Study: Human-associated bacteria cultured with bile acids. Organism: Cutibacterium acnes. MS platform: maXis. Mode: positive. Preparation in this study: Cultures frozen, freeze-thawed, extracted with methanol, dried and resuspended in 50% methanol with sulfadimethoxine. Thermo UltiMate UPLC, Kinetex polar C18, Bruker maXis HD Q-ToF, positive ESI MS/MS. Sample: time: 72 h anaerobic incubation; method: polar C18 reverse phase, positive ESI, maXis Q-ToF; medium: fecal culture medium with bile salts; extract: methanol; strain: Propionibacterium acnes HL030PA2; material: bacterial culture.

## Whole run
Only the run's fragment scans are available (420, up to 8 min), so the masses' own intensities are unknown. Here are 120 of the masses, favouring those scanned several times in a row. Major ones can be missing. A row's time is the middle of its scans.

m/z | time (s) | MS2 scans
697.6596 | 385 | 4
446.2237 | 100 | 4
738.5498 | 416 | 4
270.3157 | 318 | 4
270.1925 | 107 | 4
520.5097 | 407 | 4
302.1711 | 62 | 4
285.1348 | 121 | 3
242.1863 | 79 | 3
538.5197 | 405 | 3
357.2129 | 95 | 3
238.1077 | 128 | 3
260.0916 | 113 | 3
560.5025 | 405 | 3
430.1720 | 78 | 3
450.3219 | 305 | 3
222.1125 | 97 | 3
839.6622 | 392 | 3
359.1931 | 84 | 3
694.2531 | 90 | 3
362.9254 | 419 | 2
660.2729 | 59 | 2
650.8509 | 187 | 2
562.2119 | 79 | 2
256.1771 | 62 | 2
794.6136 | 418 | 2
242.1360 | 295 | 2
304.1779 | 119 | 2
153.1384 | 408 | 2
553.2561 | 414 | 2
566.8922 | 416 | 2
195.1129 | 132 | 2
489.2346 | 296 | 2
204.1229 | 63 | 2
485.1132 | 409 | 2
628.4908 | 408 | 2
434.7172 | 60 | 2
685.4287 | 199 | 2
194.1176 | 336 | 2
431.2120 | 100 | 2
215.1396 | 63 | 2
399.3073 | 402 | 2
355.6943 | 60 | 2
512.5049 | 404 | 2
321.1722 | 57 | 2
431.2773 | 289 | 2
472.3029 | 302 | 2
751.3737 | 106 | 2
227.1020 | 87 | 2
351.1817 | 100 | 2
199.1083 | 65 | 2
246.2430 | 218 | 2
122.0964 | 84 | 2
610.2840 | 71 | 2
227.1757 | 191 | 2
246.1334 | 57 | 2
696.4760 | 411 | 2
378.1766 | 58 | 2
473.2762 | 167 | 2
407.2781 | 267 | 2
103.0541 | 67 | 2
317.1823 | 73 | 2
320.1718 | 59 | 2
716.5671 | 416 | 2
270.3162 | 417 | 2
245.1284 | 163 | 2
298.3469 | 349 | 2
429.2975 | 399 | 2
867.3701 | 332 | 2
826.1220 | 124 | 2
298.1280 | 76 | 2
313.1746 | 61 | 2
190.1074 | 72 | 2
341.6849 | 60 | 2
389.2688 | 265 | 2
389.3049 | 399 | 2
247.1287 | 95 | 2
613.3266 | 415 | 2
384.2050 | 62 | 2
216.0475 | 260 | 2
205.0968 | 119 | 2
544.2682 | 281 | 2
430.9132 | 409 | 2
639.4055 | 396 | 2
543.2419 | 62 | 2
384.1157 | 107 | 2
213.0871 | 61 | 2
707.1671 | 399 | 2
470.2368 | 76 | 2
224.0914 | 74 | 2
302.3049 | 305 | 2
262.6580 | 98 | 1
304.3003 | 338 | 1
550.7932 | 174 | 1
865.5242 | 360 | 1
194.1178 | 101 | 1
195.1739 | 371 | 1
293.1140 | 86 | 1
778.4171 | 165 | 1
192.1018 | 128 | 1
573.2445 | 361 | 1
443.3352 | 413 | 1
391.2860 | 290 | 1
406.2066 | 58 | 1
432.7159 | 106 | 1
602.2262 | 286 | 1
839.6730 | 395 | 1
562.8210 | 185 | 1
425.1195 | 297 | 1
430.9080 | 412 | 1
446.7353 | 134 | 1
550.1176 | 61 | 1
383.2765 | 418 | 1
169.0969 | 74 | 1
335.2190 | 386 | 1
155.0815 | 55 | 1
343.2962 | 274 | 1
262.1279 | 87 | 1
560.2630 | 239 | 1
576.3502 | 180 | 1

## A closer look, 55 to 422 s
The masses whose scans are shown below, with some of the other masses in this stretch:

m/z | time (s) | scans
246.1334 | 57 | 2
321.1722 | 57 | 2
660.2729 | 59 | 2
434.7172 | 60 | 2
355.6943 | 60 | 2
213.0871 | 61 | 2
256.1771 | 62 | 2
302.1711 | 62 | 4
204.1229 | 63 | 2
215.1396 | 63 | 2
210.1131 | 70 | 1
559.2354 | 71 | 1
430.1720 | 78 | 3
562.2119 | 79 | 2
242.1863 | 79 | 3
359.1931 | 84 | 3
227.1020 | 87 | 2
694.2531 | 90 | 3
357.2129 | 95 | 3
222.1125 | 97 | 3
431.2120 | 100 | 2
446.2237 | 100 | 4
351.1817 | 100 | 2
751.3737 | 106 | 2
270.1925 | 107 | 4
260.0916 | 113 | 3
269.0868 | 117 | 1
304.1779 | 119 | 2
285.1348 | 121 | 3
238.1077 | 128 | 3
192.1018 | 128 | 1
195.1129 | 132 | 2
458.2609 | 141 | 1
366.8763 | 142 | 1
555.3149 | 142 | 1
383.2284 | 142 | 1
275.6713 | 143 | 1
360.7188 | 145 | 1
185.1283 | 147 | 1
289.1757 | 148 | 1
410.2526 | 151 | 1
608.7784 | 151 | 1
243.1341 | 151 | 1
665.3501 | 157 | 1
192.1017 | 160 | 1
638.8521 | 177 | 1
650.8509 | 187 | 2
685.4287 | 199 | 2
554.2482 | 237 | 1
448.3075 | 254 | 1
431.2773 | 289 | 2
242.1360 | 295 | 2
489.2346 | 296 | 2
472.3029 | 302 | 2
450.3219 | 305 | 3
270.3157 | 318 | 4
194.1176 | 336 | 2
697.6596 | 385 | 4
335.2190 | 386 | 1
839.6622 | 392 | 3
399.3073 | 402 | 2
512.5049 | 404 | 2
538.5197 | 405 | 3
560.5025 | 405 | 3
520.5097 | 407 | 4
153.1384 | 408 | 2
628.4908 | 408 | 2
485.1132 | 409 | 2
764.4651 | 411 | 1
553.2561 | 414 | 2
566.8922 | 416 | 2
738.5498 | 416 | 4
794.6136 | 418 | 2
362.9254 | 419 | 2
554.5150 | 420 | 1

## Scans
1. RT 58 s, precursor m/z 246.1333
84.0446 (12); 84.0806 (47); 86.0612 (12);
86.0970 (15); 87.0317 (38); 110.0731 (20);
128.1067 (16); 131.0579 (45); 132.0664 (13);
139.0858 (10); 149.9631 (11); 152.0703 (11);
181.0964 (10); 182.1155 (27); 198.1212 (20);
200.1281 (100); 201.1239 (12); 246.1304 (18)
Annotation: The ion is C11H20NO5+.
Fragment ions: 84.0446 C4H6NO+; 84.0806 C5H10N+; 86.0970 C5H12N+; 128.1067 C7H14NO+; 132.0664 C5H10NO3+; 152.0703 C8H10NO2+; 200.1281 C10H18NO3+ (loss of CH2O2)

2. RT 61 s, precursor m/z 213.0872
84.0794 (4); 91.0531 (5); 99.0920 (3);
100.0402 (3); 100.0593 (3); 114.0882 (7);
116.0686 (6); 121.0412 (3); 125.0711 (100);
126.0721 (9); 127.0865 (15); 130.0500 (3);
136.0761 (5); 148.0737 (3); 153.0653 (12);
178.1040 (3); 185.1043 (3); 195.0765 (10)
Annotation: Ion C9H13N2O4+, likely [M+H]+ of C9H12N2O4; structure open.
Chance of each structure for C9H12N2O4 [M+H]+: O=C(O)CC1NC(=O)C2CCCN2C1=O (0.52); something else (0.48)
Fragment ions: 125.0711 C6H9N2O+ (loss of C3H4O3); 127.0865 C6H11N2O+ (loss of C3H2O3); 136.0761 C8H10NO+ (loss of CH3NO3); 153.0653 C7H9N2O2+ (loss of C2H4O2); 195.0765 C9H11N2O3+ (loss of H2O)

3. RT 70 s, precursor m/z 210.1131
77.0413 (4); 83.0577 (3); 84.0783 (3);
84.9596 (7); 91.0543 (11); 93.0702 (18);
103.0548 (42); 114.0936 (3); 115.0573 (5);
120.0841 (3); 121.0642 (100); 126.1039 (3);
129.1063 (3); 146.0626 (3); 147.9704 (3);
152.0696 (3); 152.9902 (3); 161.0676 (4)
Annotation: The ion is C11H16NO3+.
Fragment ions: 91.0543 C7H7+; 93.0702 C7H9+; 103.0548 C8H7+; 121.0642 C8H9O+ (loss of C3H7NO2)

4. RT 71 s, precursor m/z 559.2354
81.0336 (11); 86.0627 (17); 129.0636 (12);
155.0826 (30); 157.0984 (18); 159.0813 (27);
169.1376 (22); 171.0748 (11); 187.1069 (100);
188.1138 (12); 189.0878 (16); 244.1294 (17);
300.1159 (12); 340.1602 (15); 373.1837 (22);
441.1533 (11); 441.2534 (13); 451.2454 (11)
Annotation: Low-mass fragments fit 81.0336 C5H5O+. No formula scored well. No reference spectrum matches.

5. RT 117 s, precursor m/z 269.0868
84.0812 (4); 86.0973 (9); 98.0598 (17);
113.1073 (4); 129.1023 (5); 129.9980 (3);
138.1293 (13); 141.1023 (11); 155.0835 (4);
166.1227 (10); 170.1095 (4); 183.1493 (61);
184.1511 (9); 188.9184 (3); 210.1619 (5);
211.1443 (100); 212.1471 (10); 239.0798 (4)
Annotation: No formula scored well. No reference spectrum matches.

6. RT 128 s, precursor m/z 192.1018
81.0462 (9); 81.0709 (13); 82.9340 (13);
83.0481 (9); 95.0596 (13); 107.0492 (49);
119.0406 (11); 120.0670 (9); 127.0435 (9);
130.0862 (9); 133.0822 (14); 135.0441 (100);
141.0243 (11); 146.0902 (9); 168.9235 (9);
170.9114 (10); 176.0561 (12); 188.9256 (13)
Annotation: The ion is C11H14NO2+. Possibly formed in the source.
Fragment ions: 83.0481 C5H7O+; 107.0492 C7H7O+ (loss of C4H7NO); 135.0441 C8H7O2+ (loss of C3H7N)

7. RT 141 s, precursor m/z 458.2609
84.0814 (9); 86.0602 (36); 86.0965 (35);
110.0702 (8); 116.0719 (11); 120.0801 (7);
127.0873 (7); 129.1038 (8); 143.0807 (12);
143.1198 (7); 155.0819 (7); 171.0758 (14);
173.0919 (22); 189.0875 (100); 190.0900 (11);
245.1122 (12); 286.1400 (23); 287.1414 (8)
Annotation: Ion C20H36N5O7+, likely [M+H]+ of C20H35N5O7; structure open. A better scan would help confirm this.
Fragment ions: 84.0814 C5H10N+; 86.0602 C4H8NO+; 86.0965 C5H12N+; 110.0702 C5H8N3+; 120.0801 C8H10N+; 127.0873 C6H11N2O+; 143.0807 C6H11N2O2+; 155.0819 C7H11N2O2+; 171.0758 C7H11N2O3+; 173.0919 C7H13N2O3+; 189.0875 C7H13N2O4+; 245.1122 C10H17N2O5+; 286.1400 C12H20N3O5+

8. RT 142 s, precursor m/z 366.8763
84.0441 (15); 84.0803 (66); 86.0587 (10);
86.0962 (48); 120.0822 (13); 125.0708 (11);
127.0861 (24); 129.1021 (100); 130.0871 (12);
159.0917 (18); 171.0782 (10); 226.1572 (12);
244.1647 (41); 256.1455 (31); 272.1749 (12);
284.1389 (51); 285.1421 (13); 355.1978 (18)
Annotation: Low-mass fragments fit 159.0917 C10H11N2+, 130.0871 C6H12NO2+, 86.0962 C5H12N+, 84.0803 C5H10N+, 84.0441 C4H6NO+. Commonly read as 159.0917 (tryptophan immonium), 86.0962 (leucine or isoleucine immonium), 84.0803 (lysine or pipecolate immonium), though other structures fit. No formula scored well. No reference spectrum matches.

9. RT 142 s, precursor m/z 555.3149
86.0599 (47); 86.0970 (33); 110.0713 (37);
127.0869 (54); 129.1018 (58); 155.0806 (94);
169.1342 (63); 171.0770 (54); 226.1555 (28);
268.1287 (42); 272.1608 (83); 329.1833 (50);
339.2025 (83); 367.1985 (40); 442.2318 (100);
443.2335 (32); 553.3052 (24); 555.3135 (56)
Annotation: Low-mass fragments fit 169.1342 C9H17N2O+, 127.0869 C6H11N2O+, 86.0970 C5H12N+, 86.0599 C4H8NO+. Commonly read as 86.0970 (leucine or isoleucine immonium), though other structures fit. No formula scored well. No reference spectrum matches.

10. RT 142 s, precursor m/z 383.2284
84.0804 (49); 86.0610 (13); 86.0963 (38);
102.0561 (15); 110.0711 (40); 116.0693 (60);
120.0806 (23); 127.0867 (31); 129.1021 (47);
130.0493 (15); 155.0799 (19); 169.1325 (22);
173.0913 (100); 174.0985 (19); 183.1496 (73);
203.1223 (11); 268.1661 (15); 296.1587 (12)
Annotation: Ion C18H31N4O5+, likely [M+H]+ of C18H30N4O5; structure open. Class: Polypeptides.
Chance of each structure for C18H30N4O5 [M+H]+: CCC(C)C(NC(=O)C1CCCN1)C(=O)NCC(=O)N1CCCC1C(=O)O (in silico) (0.08); CC(C)CC(NC(=O)C1CCCN1)C(=O)NCC(=O)N1CCCC1C(=O)O (in silico) (0.06); something else (0.86)
Fragment ions: 84.0804 C5H10N+; 86.0610 C4H8NO+; 86.0963 C5H12N+; 110.0711 C5H8N3+; 120.0806 C8H10N+; 127.0867 C6H11N2O+; 129.1021 C6H13N2O+; 130.0493 C5H8NO3+; 169.1325 C9H17N2O+; 173.0913 C7H13N2O3+; 183.1496 C10H19N2O+; 268.1661 C13H22N3O3+; 296.1587 C14H22N3O4+ (loss of C4H9NO)

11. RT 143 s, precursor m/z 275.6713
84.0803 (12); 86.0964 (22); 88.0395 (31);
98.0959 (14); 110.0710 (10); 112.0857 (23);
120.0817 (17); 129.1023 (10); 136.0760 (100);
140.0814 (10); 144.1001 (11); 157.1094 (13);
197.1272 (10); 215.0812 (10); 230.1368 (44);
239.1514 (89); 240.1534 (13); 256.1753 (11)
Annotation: No formula scored well. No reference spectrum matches.

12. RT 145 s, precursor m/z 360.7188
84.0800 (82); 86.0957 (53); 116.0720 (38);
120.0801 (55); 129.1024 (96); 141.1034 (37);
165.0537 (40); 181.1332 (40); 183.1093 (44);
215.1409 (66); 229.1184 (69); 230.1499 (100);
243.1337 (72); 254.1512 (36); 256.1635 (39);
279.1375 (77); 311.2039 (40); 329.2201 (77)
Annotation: Low-mass fragments fit 129.1024 C6H13N2O+, 120.0801 C8H10N+, 86.0957 C5H12N+, 84.0800 C5H10N+. Commonly read as 120.0801 (phenylalanine immonium), 86.0957 (leucine or isoleucine immonium), 84.0800 (lysine or pipecolate immonium), though other structures fit. No formula scored well. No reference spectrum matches.

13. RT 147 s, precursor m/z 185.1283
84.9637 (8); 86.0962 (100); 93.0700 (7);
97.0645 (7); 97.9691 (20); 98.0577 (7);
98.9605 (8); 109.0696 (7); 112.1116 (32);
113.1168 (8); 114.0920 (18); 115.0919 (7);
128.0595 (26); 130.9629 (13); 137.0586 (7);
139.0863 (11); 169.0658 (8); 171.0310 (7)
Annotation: Ion formula probably C9H17N2O2+. Class: Carboxylic acids and derivatives.
Fragment ions: 86.0962 C5H12N+ (loss of C4H5NO2); 93.0700 C7H9+ (loss of C2H8N2O2); 97.0645 C6H9O+ (loss of C3H8N2O); 112.1116 C7H14N+ (loss of C2H3NO2); 114.0920 C6H12NO+ (loss of C3H5NO); 139.0863 C7H11N2O+ (loss of C2H6O)

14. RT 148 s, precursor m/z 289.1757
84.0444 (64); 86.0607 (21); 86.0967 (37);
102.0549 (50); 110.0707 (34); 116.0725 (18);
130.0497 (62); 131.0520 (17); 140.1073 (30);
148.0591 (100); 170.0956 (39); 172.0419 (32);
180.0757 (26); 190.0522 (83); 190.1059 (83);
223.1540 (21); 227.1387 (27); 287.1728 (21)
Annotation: The ion is C13H25N2O5+. A better scan would help confirm this.

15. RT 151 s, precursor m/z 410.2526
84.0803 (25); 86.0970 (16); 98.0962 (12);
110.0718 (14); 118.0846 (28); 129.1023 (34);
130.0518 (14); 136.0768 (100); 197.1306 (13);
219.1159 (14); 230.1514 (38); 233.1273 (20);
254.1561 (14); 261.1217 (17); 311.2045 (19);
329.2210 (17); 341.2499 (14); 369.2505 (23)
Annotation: Low-mass fragments fit 129.1023 C6H13N2O+, 98.0962 C6H12N+, 86.0970 C5H12N+, 84.0803 C5H10N+. Commonly read as 86.0970 (leucine or isoleucine immonium), 84.0803 (lysine or pipecolate immonium), though other structures fit. No formula scored well. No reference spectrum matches.

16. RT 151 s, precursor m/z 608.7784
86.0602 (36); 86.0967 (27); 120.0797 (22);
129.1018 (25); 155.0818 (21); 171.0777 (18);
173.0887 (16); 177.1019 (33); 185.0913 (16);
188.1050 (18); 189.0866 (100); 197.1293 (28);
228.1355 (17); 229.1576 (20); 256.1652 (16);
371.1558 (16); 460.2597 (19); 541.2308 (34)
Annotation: Low-mass fragments fit 86.0967 C5H12N+, 86.0602 C4H8NO+. Commonly read as 86.0967 (leucine or isoleucine immonium), though other structures fit. No formula scored well. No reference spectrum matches.

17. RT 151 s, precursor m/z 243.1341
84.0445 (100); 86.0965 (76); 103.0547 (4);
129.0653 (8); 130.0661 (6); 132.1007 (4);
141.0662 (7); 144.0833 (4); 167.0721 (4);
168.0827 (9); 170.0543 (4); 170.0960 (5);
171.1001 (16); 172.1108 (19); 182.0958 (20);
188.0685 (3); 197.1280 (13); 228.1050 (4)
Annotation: Ion C11H19N2O4+, likely [M+H]+ of C11H18N2O4; structure open. A better scan would help confirm this.
Chance of each structure for C11H18N2O4 [M+H]+: Pyroglutamylleucine, CC(C)CC(NC(=O)C1CCC(=O)N1)C(=O)O (0.08); PyroglutamylIsoleucine, CCC(C)C(NC(=O)C1CCC(=O)N1)C(=O)O (0.03); something else (0.89)
Fragment ions: 84.0445 C4H6NO+; 86.0965 C5H12N+; 103.0547 C8H7+; 129.0653 C5H9N2O2+; 141.0662 C6H9N2O2+; 197.1280 C10H17N2O2+ (loss of CH2O2)

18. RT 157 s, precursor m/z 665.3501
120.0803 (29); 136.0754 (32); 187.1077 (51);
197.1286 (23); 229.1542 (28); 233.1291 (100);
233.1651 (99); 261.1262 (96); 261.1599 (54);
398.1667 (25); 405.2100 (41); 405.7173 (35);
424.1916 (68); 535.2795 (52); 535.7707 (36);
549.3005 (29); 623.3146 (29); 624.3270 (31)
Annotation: Low-mass fragments fit 120.0803 C8H10N+. Commonly read as 120.0803 (phenylalanine immonium), though other structures fit. Ranked ion formulas (unconfirmed): C30H53N2O14+ 0.10. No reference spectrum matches.

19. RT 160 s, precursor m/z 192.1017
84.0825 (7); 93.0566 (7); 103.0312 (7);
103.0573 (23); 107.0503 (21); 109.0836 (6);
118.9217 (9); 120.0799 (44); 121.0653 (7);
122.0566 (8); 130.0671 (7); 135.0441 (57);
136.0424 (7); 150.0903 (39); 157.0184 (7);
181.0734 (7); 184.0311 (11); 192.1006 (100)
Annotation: The ion is C11H14NO2+.
Fragment ions: 93.0566 C6H7N+•; 120.0799 C8H10N+ (loss of C3H4O2); 121.0653 C8H9O+ (loss of C3H5NO); 135.0441 C8H7O2+ (loss of C3H7N); 150.0903 C9H12NO+ (loss of C2H2O); 192.1006 C11H14NO2+ precursor

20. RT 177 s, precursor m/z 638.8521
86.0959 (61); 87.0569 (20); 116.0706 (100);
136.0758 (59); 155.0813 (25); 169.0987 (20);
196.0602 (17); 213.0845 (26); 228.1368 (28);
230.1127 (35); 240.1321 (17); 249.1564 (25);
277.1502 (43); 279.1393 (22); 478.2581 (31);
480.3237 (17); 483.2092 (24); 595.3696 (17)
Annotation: Low-mass fragments fit 136.0758 C8H10NO+, 116.0706 C5H10NO2+, 86.0959 C5H12N+. Commonly read as 136.0758 (tyrosine immonium), 86.0959 (leucine or isoleucine immonium), though other structures fit. No formula scored well. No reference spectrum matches.

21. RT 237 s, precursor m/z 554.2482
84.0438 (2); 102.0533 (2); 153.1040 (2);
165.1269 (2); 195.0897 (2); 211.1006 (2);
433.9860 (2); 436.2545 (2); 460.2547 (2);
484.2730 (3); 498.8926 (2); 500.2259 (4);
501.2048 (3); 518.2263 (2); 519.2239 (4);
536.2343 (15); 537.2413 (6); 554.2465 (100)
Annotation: Formula only (level 4): C26H32FN9O2S, [M+H]+.
Fragment ions: 84.0438 C4H6NO+; 153.1040 C5H14FN2O2+; 165.1269 C11H17O+; 211.1006 C9H15N4S+; 436.2545 C22H30N9O+; 460.2547 C24H30N9O+ (loss of C2H3FOS); 500.2259 C24H31FN7O2S+ (loss of C2H2N2); 518.2263 C26H29FN9S+ (loss of 2 H2O); 536.2343 C26H31FN9OS+ (loss of H2O); 537.2413 C26H32FN9OS+•; 554.2465 C26H33FN9O2S+ precursor

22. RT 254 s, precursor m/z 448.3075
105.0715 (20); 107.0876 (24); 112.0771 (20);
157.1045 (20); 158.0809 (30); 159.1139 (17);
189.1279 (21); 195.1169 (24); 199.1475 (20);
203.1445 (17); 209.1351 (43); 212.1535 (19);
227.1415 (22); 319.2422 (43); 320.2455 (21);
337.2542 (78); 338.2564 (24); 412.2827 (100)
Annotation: The ion is C26H42NO5+. Class: Steroids and steroid derivatives.
Fragment ions: 158.0809 C7H12NO3+; 189.1279 C13H17O+; 195.1169 C15H15+; 199.1475 C15H19+; 227.1415 C16H19O+; 319.2422 C24H31+; 337.2542 C24H33O+; 412.2827 C26H38NO3+ (loss of 2 H2O)

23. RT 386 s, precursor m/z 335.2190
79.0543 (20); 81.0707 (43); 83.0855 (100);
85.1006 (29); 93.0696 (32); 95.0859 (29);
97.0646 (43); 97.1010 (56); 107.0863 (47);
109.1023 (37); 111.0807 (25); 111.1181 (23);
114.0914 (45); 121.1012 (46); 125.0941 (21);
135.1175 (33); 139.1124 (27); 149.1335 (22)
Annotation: Low-mass fragments fit 139.1124 C9H15O+, 135.1175 C10H15+, 121.1012 C9H13+, 114.0914 C6H12NO+, 111.0807 C7H11O+, 107.0863 C8H11+, 97.1010 C7H13+, 95.0859 C7H11+, 93.0696 C7H9+, 85.1006 C6H13+, 83.0855 C6H11+, 81.0707 C6H9+, 79.0543 C6H7+. No formula scored well. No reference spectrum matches.

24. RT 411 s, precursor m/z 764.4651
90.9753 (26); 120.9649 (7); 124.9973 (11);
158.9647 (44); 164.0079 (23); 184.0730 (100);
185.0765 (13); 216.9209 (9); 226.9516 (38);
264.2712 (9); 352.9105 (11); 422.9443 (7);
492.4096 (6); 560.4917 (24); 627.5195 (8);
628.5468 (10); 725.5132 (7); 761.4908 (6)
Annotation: Ion formula probably C45H67NO7P+. Some main peaks are unassigned, so the spectrum may be mixed.

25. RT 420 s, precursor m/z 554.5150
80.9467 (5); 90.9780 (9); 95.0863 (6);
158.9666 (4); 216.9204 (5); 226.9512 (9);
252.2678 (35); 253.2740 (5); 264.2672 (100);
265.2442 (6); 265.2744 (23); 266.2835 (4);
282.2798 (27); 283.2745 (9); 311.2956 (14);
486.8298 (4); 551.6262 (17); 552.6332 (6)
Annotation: Ion C34H68NO4+, likely [M+H]+ of C34H67NO4; structure open.
Fragment ions: 95.0863 C7H11+; 252.2678 C17H34N+; 264.2672 C18H34N+; 266.2835 C18H36N+; 282.2798 C18H36NO+; 311.2956 C20H39O2+

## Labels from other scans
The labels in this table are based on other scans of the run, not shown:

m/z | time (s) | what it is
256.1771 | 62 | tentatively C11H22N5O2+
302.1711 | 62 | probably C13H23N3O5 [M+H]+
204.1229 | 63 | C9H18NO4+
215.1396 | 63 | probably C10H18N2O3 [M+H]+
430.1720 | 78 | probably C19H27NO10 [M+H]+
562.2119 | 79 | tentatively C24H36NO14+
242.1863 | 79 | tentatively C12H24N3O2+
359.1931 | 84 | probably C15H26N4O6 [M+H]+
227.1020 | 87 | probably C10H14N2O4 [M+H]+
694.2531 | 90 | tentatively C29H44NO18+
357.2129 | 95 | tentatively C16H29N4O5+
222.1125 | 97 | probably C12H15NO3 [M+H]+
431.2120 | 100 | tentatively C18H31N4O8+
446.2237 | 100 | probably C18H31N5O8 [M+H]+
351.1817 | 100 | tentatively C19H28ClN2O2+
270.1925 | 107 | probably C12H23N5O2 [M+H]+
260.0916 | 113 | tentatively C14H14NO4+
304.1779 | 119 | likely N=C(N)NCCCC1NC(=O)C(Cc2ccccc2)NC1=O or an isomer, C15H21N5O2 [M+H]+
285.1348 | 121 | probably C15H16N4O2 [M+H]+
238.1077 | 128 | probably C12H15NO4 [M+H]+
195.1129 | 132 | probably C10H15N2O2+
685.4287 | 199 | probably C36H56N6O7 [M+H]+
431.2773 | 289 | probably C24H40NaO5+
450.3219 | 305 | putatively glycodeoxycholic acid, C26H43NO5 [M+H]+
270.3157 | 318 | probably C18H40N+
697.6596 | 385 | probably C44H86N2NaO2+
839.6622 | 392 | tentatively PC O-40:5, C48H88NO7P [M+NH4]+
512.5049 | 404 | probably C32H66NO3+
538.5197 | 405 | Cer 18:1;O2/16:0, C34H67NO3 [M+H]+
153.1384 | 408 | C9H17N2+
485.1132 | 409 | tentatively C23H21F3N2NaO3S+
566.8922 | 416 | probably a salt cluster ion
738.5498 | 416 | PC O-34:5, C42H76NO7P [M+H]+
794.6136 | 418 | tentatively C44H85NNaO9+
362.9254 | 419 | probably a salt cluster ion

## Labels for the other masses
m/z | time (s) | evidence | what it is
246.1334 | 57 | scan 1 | C11H20NO5+
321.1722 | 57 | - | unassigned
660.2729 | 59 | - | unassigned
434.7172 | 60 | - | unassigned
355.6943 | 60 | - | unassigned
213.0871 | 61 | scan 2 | probably C9H12N2O4 [M+H]+
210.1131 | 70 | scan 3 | C11H16NO3+
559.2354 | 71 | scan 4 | unassigned
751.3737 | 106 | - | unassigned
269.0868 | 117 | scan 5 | unassigned
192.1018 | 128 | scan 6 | C11H14NO2+
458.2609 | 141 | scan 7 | probably C20H35N5O7 [M+H]+
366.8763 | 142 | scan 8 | unassigned
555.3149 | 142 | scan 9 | unassigned
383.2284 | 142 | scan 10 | probably C18H30N4O5 [M+H]+
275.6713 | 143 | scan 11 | unassigned
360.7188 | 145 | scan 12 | unassigned
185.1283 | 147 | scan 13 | tentatively C9H17N2O2+
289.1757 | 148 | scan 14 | probably C13H25N2O5+
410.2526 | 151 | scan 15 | unassigned
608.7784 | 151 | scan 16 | unassigned
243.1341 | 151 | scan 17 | probably C11H18N2O4 [M+H]+
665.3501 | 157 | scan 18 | unassigned
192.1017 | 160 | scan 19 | C11H14NO2+
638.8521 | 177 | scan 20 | unassigned
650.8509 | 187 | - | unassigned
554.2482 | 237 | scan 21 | probably C26H32FN9O2S [M+H]+
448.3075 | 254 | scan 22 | C26H42NO5+
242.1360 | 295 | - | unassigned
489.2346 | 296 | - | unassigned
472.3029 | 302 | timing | probably [M+Na]+ of the molecule that gives 450.3219 (putatively glycodeoxycholic acid)
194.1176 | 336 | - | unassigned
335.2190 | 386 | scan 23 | unassigned
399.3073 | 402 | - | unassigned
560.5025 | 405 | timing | probably [M+Na]+ of the molecule that gives 538.5197 (Cer 18:1;O2/16:0)
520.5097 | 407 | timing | probably [M+H-H2O]+ of the molecule that gives 538.5197 (Cer 18:1;O2/16:0)
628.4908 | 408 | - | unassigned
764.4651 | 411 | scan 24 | tentatively C45H67NO7P+ (the spectrum may be mixed)
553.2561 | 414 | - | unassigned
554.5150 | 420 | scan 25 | probably C34H67NO4 [M+H]+

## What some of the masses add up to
- At 305 s, 2 masses probably come from one molecule, putatively glycodeoxycholic acid (C26H43NO5): 450.3219 [M+H]+ and 472.3029 [M+Na]+.
- At 405 s, 3 masses probably come from one molecule, Cer 18:1;O2/16:0 (C34H67NO3): 538.5197 [M+H]+, 560.5025 [M+Na]+ and 520.5097 [M+H-H2O]+.